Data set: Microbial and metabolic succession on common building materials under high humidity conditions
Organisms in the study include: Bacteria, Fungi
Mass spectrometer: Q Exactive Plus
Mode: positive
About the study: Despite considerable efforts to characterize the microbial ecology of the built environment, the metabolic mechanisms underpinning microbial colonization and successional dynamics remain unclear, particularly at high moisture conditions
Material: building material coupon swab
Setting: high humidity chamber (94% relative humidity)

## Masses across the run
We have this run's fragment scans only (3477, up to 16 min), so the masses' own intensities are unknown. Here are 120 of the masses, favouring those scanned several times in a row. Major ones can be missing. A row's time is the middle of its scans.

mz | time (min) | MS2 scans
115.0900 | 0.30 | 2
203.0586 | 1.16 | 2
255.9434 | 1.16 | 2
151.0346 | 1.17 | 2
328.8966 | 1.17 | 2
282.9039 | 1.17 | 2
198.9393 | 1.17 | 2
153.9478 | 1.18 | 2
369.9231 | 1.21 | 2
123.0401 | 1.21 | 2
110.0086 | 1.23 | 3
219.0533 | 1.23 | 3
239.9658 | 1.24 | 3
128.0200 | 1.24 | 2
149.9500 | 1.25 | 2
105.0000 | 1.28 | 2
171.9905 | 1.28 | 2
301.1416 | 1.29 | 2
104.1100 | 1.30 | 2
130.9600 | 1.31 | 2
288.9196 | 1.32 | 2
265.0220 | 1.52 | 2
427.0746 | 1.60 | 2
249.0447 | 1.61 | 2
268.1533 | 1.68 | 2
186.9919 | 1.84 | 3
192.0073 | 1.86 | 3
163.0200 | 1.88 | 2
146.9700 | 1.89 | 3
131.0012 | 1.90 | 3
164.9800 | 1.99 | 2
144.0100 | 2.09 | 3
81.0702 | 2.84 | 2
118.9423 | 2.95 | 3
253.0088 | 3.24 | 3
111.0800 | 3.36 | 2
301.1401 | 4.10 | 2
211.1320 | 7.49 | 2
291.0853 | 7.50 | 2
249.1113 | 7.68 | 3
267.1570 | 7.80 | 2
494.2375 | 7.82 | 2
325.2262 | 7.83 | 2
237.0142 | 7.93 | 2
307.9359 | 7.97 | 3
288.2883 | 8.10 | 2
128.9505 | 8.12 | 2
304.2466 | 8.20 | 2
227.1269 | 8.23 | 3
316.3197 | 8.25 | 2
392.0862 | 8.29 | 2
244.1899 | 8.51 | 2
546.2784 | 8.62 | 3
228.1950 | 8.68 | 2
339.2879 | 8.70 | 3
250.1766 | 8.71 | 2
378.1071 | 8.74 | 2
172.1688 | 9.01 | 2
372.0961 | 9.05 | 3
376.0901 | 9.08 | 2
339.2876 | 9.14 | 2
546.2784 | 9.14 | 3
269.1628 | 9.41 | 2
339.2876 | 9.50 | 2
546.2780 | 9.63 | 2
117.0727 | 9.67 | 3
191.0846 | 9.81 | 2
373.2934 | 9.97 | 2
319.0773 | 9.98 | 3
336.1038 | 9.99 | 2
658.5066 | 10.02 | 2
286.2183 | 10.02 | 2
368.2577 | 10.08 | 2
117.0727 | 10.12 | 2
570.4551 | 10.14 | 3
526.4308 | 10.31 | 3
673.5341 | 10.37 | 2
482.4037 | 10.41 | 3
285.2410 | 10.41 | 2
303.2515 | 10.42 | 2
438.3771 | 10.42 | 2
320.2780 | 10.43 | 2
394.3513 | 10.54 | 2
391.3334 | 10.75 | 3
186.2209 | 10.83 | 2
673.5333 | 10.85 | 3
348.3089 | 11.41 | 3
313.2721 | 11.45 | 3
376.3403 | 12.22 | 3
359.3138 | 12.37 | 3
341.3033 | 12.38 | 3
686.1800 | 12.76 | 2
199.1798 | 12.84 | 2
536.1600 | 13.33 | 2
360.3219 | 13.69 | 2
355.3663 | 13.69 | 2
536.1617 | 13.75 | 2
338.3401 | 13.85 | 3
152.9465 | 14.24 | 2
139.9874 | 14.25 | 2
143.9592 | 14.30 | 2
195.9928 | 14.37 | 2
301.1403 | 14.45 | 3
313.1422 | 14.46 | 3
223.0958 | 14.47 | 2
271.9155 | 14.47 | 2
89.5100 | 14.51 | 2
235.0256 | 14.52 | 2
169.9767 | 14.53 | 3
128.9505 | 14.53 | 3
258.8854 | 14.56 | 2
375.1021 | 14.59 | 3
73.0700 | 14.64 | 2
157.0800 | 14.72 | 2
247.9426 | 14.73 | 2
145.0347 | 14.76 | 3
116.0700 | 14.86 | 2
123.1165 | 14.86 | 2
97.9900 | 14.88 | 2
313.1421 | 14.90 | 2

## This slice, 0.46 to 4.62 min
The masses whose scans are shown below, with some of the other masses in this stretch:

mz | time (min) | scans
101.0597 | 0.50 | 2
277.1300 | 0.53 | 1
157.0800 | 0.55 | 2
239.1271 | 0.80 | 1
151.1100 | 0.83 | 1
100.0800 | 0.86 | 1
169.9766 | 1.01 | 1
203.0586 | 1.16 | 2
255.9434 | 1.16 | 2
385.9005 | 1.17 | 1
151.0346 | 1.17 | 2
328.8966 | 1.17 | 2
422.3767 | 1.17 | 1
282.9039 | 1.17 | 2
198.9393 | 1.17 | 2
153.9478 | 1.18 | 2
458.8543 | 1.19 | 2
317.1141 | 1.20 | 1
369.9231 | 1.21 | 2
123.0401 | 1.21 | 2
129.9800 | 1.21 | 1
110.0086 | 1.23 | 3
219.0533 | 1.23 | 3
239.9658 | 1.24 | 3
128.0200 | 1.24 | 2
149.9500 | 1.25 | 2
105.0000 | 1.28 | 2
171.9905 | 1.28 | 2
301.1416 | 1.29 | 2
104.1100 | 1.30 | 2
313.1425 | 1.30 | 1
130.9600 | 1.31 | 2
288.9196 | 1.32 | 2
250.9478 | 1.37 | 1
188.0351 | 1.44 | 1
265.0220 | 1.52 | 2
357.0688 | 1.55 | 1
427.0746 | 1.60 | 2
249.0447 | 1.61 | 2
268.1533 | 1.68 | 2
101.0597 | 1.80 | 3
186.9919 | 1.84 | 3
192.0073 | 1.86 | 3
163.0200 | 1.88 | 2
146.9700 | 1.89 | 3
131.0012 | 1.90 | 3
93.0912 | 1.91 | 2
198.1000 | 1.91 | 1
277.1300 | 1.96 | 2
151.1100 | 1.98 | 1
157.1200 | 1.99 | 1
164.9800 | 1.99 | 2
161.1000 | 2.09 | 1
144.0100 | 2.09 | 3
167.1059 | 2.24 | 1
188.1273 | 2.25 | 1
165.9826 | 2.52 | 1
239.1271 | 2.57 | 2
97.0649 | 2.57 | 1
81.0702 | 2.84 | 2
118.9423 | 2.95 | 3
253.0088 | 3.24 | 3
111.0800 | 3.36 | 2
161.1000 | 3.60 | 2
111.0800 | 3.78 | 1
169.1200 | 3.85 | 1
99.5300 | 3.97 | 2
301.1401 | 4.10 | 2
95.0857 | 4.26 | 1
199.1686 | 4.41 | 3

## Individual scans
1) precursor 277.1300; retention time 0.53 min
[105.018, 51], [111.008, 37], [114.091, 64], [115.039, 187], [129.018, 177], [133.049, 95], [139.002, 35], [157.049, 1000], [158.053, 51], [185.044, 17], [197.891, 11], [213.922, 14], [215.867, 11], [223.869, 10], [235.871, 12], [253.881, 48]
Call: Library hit: Triethyl citrate; C12H20O7; [M+H]+; CCOC(=O)CC(O)(CC(=O)OCC)C(=O)OCC. Belongs to Organic acids and derivatives > Carboxylic acids and derivatives.
Annotated peaks: 105.018 = C3H5O4+ (loss of C9H16O3) | 111.008 = C5H3O3+ | 115.039 = C5H7O3+ (loss of C7H14O4) | 129.018 = C5H5O4+ (loss of C7H16O3) | 133.049 = C5H9O4+ (loss of C7H12O3) | 157.049 = C7H9O4+ (loss of C5H12O3)

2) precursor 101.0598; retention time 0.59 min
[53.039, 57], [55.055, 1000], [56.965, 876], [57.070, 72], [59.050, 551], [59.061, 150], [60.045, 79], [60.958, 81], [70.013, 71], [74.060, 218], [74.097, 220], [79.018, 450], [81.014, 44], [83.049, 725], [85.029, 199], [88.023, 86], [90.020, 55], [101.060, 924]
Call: Composition C5H9O2+; not identified further. Possibly formed in the source. (p = 1.00).
Annotated peaks: 53.039 = C4H5+ (loss of CH4O2) | 55.055 = C4H7+ (loss of CH2O2) | 57.070 = C4H9+ (loss of CO2) | 59.050 = C3H7O+ (loss of C2H2O) | 83.049 = C5H7O+ (loss of H2O) | 85.029 = C4H5O2+ (loss of CH4) | 101.060 = C5H9O2+ (precursor)

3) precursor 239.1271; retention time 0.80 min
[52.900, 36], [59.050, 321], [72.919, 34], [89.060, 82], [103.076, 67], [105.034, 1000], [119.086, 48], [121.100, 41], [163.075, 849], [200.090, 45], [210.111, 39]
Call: Likely formula C13H18O4 ([M+H]+, ion C13H19O4+). (p = 0.99).
Possible structures for C13H18O4 [M+H]+ (probability): 0.14 2-[2-(2-methoxyethoxy)ethoxy]-1-phenylethanone, COCCOCCOCC(=O)c1ccccc1 | 0.09 1-(2-hydroxypropoxy)propan-2-yl benzoate, CC(O)COCC(C)OC(=O)c1ccccc1 | 0.77 other
Annotated peaks: 59.050 = C3H7O+ (loss of C10H12O3) | 89.060 = C4H9O2+ (loss of C9H10O2) | 103.076 = C5H11O2+ (loss of C8H8O2) | 105.034 = C7H5O+ (loss of C6H14O3) | 119.086 = C9H11+ (loss of C4H8O4) | 121.100 = C9H13+ (loss of C4H6O4) | 163.075 = C10H11O2+ (loss of C3H8O2)

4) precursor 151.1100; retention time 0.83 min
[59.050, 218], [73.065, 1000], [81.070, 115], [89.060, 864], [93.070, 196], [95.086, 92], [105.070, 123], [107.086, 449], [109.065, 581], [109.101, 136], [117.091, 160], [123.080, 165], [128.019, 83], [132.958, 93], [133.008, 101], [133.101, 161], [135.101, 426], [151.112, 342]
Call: Composition C10H15O+; not identified further. (p = 0.92).
Annotated peaks: 59.050 = C3H7O+ (loss of C7H8) | 73.065 = C4H9O+ (loss of C6H6) | 81.070 = C6H9+ (loss of C4H6O) | 93.070 = C7H9+ (loss of C3H6O) | 95.086 = C7H11+ (loss of C3H4O) | 105.070 = C8H9+ (loss of C2H6O) | 107.086 = C8H11+ (loss of C2H4O) | 109.065 = C7H9O+ (loss of C3H6) | 109.101 = C8H13+ (loss of C2H2O) | 123.080 = C8H11O+ (loss of C2H4) | 133.101 = C10H13+ (loss of H2O) | 151.112 = C10H15O+ (precursor)

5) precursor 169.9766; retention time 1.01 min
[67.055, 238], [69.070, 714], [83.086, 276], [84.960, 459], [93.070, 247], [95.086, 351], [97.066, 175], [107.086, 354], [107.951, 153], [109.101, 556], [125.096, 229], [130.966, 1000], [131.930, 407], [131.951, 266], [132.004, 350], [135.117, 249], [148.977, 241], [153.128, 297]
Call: No confident formula. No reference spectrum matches.

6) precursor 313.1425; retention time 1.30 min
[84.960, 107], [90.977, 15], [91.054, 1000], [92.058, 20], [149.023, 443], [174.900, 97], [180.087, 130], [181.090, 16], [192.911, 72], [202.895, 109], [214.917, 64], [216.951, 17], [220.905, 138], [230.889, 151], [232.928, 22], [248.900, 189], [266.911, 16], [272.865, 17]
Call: Benzyl butyl phthalate, CCCCOC(=O)c1ccccc1C(=O)OCc1ccccc1 or a close isomer (C19H20O4, [M+H]+). (p = 0.97). Class: Benzene and substituted derivatives.
Possible structures for C19H20O4 [M+H]+ (probability): 0.47 Benzyl butyl phthalate, CCCCOC(=O)c1ccccc1C(=O)OCc1ccccc1 | 0.53 other
Annotated peaks: 91.054 = C7H7+ | 149.023 = C8H5O3+ (loss of C11H16O)

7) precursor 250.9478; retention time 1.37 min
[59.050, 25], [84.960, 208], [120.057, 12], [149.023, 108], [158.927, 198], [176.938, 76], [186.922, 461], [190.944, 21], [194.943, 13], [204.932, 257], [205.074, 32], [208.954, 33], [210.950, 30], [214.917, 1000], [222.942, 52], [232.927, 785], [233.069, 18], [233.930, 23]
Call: Reads as inorganic or metal-containing ion. (p = 0.80)

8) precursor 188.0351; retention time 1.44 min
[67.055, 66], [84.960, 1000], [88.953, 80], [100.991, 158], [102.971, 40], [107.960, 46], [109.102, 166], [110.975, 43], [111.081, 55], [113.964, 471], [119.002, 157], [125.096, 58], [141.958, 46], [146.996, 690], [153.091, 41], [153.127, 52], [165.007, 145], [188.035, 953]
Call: No confident formula. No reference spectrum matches.

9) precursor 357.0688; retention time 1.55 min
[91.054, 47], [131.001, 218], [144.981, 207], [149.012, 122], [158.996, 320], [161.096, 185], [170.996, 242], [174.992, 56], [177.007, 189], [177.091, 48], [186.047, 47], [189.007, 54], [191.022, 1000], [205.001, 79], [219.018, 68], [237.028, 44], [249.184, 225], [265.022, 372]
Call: Reads as metal adduct ion. This scan alone may not settle the call. (p = 0.74)

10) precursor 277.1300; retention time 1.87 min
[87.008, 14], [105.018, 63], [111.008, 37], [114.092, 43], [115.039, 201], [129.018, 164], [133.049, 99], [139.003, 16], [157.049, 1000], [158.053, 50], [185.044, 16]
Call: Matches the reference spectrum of Triethyl citrate. Formula C12H20O7, ion [M+H]+, structure C(C(=O)OCC)C(O)(CC(=O)OCC)C(=O)OCC. (Carboxylic acids and derivatives).
Annotated peaks: 87.008 = C3H3O3+ (loss of C9H18O4) | 105.018 = C3H5O4+ (loss of C9H16O3) | 111.008 = C5H3O3+ | 115.039 = C5H7O3+ (loss of C7H14O4) | 129.018 = C5H5O4+ (loss of C7H16O3) | 133.049 = C5H9O4+ (loss of C7H12O3) | 157.049 = C7H9O4+ (loss of C5H12O3)

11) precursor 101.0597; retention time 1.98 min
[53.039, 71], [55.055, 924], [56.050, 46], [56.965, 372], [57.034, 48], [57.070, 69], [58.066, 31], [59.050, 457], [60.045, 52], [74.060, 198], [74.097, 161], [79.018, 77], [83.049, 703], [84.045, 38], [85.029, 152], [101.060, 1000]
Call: Likely formula C5H8O2 ([M+H]+, ion C5H9O2+). (p = 0.99).
Possible structures for C5H8O2 [M+H]+ (probability): 0.35 Acetylacetone, CC(=O)CC(C)=O | 0.10 4-Oxopentanal, CC(=O)CCC=O | 0.09 Glutaraldehyde, O=CCCCC=O | 0.46 other
Annotated peaks: 53.039 = C4H5+ (loss of CH4O2) | 55.055 = C4H7+ (loss of CH2O2) | 57.034 = C3H5O+ (loss of C2H4O) | 57.070 = C4H9+ (loss of CO2) | 59.050 = C3H7O+ (loss of C2H2O) | 83.049 = C5H7O+ (loss of H2O) | 85.029 = C4H5O2+ (loss of CH4) | 101.060 = C5H9O2+ (precursor)

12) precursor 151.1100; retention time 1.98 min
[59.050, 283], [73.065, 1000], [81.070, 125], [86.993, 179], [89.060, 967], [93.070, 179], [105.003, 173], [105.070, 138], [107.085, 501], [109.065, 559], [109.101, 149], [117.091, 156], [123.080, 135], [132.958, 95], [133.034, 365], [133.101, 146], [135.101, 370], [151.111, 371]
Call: Composition C10H15O+; not identified further. (p = 0.92).
Annotated peaks: 59.050 = C3H7O+ (loss of C7H8) | 73.065 = C4H9O+ (loss of C6H6) | 81.070 = C6H9+ (loss of C4H6O) | 93.070 = C7H9+ (loss of C3H6O) | 105.070 = C8H9+ (loss of C2H6O) | 107.085 = C8H11+ (loss of C2H4O) | 109.065 = C7H9O+ (loss of C3H6) | 109.101 = C8H13+ (loss of C2H2O) | 123.080 = C8H11O+ (loss of C2H4) | 133.101 = C10H13+ (loss of H2O) | 151.111 = C10H15O+ (precursor)

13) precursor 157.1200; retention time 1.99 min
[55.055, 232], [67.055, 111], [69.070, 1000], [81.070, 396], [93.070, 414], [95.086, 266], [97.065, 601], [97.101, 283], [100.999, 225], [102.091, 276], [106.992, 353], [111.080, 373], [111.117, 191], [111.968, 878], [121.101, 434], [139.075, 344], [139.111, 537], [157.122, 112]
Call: Likely formula C9H16O2 ([M+H]+, ion C9H17O2+). (p = 0.97).
Possible structures for C9H16O2 [M+H]+ (probability): 0.11 Delta-nonalactone, CCCCC1CCCC(=O)O1 | 0.07 Hept-trans-2-en-1-yl acetate, CCCCC=CCOC(C)=O | 0.07 Allyl hexanoate, C=CCOC(=O)CCCCC | 0.04 hex-2-en-1-yl propanoate, CCCC=CCOC(=O)CC | 0.71 other
Annotated peaks: 55.055 = C4H7+ (loss of C5H10O2) | 67.055 = C5H7+ (loss of C4H10O2) | 69.070 = C5H9+ (loss of C4H8O2) | 81.070 = C6H9+ (loss of C3H8O2) | 93.070 = C7H9+ | 95.086 = C7H11+ (loss of C2H6O2) | 97.065 = C6H9O+ (loss of C3H8O) | 97.101 = C7H13+ (loss of C2H4O2) | 111.080 = C7H11O+ (loss of C2H6O) | 111.117 = C8H15+ (loss of CH2O2) | 121.101 = C9H13+ (loss of 2 H2O) | 139.111 = C9H15O+ (loss of H2O) | 157.122 = C9H17O2+ (precursor)

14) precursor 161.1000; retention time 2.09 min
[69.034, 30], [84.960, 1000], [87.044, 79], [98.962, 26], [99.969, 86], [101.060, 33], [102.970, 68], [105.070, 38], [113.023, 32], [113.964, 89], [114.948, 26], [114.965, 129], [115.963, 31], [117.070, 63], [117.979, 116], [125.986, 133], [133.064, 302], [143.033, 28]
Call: No confident formula. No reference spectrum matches.

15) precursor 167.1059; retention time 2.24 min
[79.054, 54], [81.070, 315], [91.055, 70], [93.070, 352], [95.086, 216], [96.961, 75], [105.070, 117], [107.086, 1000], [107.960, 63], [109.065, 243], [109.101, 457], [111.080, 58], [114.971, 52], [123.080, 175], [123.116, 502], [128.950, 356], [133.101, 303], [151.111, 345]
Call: Likely formula C10H14O2 ([M+H]+, ion C10H15O2+). (p = 0.76).
Possible structures for C10H14O2 [M+H]+ (probability): 0.07 Nepetalactone, CC1=COC(=O)C2C(C)CCC12 | 0.04 Wine lactone, CC1=CC2OC(=O)C(C)C2CC1 | 0.89 other
Annotated peaks: 79.054 = C6H7+ (loss of C4H8O2) | 81.070 = C6H9+ (loss of C4H6O2) | 91.055 = C7H7+ (loss of C3H8O2) | 93.070 = C7H9+ (loss of C3H6O2) | 95.086 = C7H11+ (loss of C3H4O2) | 105.070 = C8H9+ (loss of C2H6O2) | 107.086 = C8H11+ (loss of C2H4O2) | 109.065 = C7H9O+ (loss of C3H6O) | 109.101 = C8H13+ (loss of C2H2O2) | 111.080 = C7H11O+ (loss of C3H4O) | 123.080 = C8H11O+ (loss of C2H4O) | 123.116 = C9H15+ (loss of CO2)

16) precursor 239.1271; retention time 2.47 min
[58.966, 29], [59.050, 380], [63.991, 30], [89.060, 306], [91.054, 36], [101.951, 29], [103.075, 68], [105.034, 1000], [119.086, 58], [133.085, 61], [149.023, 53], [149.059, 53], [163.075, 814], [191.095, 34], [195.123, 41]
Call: Likely formula C13H18O4 ([M+H]+, ion C13H19O4+). (p = 0.98).
Possible structures for C13H18O4 [M+H]+ (probability): 0.14 2-[2-(2-methoxyethoxy)ethoxy]-1-phenylethanone, COCCOCCOCC(=O)c1ccccc1 | 0.09 1-(2-hydroxypropoxy)propan-2-yl benzoate, CC(O)COCC(C)OC(=O)c1ccccc1 | 0.77 other
Annotated peaks: 59.050 = C3H7O+ (loss of C10H12O3) | 89.060 = C4H9O2+ (loss of C9H10O2) | 103.075 = C5H11O2+ (loss of C8H8O2) | 105.034 = C7H5O+ (loss of C6H14O3) | 119.086 = C9H11+ (loss of C4H8O4) | 133.085 = C6H13O3+ (loss of C7H6O) | 149.059 = C9H9O2+ (loss of C4H10O2) | 163.075 = C10H11O2+ (loss of C3H8O2)

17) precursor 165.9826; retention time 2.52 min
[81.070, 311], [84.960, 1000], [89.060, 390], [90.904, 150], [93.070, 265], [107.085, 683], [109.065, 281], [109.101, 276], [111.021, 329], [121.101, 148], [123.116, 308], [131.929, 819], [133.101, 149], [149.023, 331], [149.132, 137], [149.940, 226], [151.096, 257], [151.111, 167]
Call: Reads as inorganic or metal-containing ion. This scan alone may not settle the call. (p = 0.75)

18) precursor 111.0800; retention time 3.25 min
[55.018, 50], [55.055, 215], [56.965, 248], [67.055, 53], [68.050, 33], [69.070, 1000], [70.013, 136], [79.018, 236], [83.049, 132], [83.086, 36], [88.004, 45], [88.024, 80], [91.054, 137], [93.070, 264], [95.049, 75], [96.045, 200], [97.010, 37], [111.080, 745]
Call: Composition C7H11O+; not identified further. (p = 0.99).
Possible structures for C7H10O [M+H]+ (probability): 0.05 4-methylhexa-3,5-dien-2-one, C=CC(C)=CC(C)=O | 0.05 hepta-3,5-dien-2-one, CC=CC=CC(C)=O | 0.90 other
Annotated peaks: 55.018 = C3H3O+ (loss of C4H8) | 55.055 = C4H7+ (loss of C3H4O) | 67.055 = C5H7+ (loss of C2H4O) | 69.070 = C5H9+ (loss of C2H2O) | 83.049 = C5H7O+ (loss of C2H4) | 93.070 = C7H9+ (loss of H2O) | 95.049 = C6H7O+ (loss of CH4) | 111.080 = C7H11O+ (precursor)

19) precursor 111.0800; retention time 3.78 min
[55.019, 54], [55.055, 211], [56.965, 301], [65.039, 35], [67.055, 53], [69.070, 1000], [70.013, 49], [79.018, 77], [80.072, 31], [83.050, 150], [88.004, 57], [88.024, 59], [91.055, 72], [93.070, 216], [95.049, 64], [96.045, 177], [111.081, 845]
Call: Composition C7H11O+; not identified further. (p = 0.99).
Annotated peaks: 55.019 = C3H3O+ (loss of C4H8) | 55.055 = C4H7+ (loss of C3H4O) | 67.055 = C5H7+ (loss of C2H4O) | 69.070 = C5H9+ (loss of C2H2O) | 83.050 = C5H7O+ (loss of C2H4) | 93.070 = C7H9+ (loss of H2O) | 95.049 = C6H7O+ (loss of CH4) | 111.081 = C7H11O+ (precursor)

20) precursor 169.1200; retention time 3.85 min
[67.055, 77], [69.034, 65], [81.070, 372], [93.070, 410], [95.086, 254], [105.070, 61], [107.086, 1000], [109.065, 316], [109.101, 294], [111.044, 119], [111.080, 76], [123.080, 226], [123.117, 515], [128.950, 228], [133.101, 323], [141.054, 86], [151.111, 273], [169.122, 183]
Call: Composition C10H17O2+; not identified further. (p = 0.92).
Annotated peaks: 67.055 = C5H7+ (loss of C5H10O2) | 69.034 = C4H5O+ (loss of C6H12O) | 81.070 = C6H9+ (loss of C4H8O2) | 93.070 = C7H9+ (loss of C3H8O2) | 95.086 = C7H11+ (loss of C3H6O2) | 105.070 = C8H9+ | 107.086 = C8H11+ (loss of C2H6O2) | 109.065 = C7H9O+ (loss of C3H8O) | 109.101 = C8H13+ (loss of C2H4O2) | 111.044 = C6H7O2+ (loss of C4H10) | 111.080 = C7H11O+ (loss of C3H6O) | 123.080 = C8H11O+ (loss of C2H6O) | 123.117 = C9H15+ (loss of CH2O2) | 133.101 = C10H13+ (loss of 2 H2O) | 151.111 = C10H15O+ (loss of H2O) | 169.122 = C10H17O2+ (precursor)

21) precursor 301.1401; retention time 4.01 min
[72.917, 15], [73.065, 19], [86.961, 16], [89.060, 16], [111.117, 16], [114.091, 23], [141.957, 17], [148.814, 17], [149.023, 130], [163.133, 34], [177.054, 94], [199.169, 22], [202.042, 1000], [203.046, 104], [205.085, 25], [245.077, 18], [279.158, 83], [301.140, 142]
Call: Formula candidates: C18H21O4+, score 0.28. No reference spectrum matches.

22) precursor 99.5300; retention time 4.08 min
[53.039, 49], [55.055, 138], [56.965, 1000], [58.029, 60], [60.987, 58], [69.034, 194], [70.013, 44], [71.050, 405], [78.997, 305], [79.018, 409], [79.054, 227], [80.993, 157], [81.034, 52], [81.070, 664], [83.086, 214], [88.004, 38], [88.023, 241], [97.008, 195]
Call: No confident formula. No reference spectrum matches.

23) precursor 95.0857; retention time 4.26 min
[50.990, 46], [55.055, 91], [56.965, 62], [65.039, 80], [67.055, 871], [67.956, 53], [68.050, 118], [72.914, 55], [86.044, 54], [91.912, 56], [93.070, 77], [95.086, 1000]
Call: Composition C7H11+; not identified further. (p = 1.00).
Possible structures for C7H12O [M+H-H2O]+ (probability): 0.13 2E,4Z-Heptadien-1-ol, CCC=CC=CCO | 0.87 other
Annotated peaks: 55.055 = C4H7+ (loss of C3H4) | 65.039 = C5H5+ (loss of C2H6) | 67.055 = C5H7+ (loss of C2H4) | 95.086 = C7H11+ (precursor)

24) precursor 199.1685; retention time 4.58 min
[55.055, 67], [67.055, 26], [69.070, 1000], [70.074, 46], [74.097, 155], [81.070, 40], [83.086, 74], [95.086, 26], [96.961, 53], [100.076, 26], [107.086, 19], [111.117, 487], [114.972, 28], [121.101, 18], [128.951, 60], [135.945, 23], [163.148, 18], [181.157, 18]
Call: Likely formula C12H22O2 ([M+H]+, ion C12H23O2+). (p = 0.90).
Annotated peaks: 55.055 = C4H7+ (loss of C8H16O2) | 69.070 = C5H9+ (loss of C7H14O2) | 83.086 = C6H11+ (loss of C6H12O2) | 111.117 = C8H15+ (loss of C4H8O2)

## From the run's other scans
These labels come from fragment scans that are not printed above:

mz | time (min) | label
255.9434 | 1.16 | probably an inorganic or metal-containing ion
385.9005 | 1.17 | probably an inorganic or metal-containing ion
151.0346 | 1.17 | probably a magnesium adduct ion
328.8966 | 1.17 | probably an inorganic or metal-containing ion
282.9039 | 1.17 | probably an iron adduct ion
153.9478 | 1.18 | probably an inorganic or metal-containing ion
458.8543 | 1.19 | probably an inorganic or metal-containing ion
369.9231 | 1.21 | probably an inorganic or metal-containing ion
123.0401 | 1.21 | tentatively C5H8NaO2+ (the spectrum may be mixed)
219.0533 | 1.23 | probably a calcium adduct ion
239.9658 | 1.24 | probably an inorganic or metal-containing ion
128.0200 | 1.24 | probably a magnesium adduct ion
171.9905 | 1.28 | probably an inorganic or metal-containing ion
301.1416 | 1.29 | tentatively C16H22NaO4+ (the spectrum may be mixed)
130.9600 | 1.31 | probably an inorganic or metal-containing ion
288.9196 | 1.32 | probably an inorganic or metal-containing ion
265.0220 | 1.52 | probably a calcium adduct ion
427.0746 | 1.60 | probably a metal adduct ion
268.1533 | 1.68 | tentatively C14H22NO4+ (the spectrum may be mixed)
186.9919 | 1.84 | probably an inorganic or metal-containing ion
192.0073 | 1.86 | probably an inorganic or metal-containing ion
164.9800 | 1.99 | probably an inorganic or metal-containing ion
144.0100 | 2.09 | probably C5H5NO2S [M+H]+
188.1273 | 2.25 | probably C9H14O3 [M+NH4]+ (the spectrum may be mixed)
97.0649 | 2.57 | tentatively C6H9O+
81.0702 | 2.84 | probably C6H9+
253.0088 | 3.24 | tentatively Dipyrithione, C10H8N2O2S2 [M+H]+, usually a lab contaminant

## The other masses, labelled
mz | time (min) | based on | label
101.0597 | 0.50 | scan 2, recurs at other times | C5H9O2+ (perhaps background, or a peak's tail)
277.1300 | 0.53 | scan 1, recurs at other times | putatively Triethyl citrate, C12H20O7 [M+H]+, usually a lab contaminant (perhaps background, or a peak's tail)
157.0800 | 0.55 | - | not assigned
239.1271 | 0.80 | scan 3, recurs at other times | probably C13H18O4 [M+H]+ (perhaps background, or a peak's tail)
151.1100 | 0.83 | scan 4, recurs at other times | C10H15O+ (perhaps background, or a peak's tail)
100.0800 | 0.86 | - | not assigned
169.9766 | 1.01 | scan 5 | not assigned
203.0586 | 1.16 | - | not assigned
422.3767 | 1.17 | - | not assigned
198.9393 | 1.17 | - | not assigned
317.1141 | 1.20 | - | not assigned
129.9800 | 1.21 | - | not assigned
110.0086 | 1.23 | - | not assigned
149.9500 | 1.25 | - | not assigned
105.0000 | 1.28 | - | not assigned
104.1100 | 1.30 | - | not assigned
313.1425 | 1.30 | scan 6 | Benzyl butyl phthalate or an isomer, C19H20O4 [M+H]+, usually a lab contaminant
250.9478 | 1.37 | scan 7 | probably an inorganic or metal-containing ion
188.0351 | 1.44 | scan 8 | not assigned
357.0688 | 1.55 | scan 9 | probably a metal adduct ion
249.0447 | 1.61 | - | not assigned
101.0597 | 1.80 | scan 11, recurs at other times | probably C5H8O2 [M+H]+ (perhaps background, or a peak's tail)
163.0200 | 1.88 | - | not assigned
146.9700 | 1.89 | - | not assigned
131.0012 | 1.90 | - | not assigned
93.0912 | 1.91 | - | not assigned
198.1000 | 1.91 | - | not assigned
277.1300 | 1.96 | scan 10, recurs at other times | putatively Triethyl citrate, C12H20O7 [M+H]+, usually a lab contaminant (perhaps background, or a peak's tail)
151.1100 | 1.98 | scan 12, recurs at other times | C10H15O+ (perhaps background, or a peak's tail)
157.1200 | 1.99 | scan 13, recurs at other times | probably C9H16O2 [M+H]+ (perhaps background, or a peak's tail)
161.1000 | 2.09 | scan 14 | not assigned
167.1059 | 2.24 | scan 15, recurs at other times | probably C10H14O2 [M+H]+ (perhaps background, or a peak's tail)
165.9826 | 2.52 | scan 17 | probably an inorganic or metal-containing ion
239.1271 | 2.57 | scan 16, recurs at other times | probably C13H18O4 [M+H]+ (perhaps background, or a peak's tail)
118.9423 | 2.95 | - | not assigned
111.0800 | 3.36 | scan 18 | C7H11O+
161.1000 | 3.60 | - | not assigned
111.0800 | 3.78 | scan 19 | C7H11O+
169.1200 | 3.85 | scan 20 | C10H17O2+
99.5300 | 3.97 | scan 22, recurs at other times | not assigned (perhaps background, or a peak's tail)
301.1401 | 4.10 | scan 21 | not assigned
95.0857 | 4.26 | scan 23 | C7H11+
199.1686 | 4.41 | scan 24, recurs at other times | probably C12H22O2 [M+H]+ (perhaps background, or a peak's tail)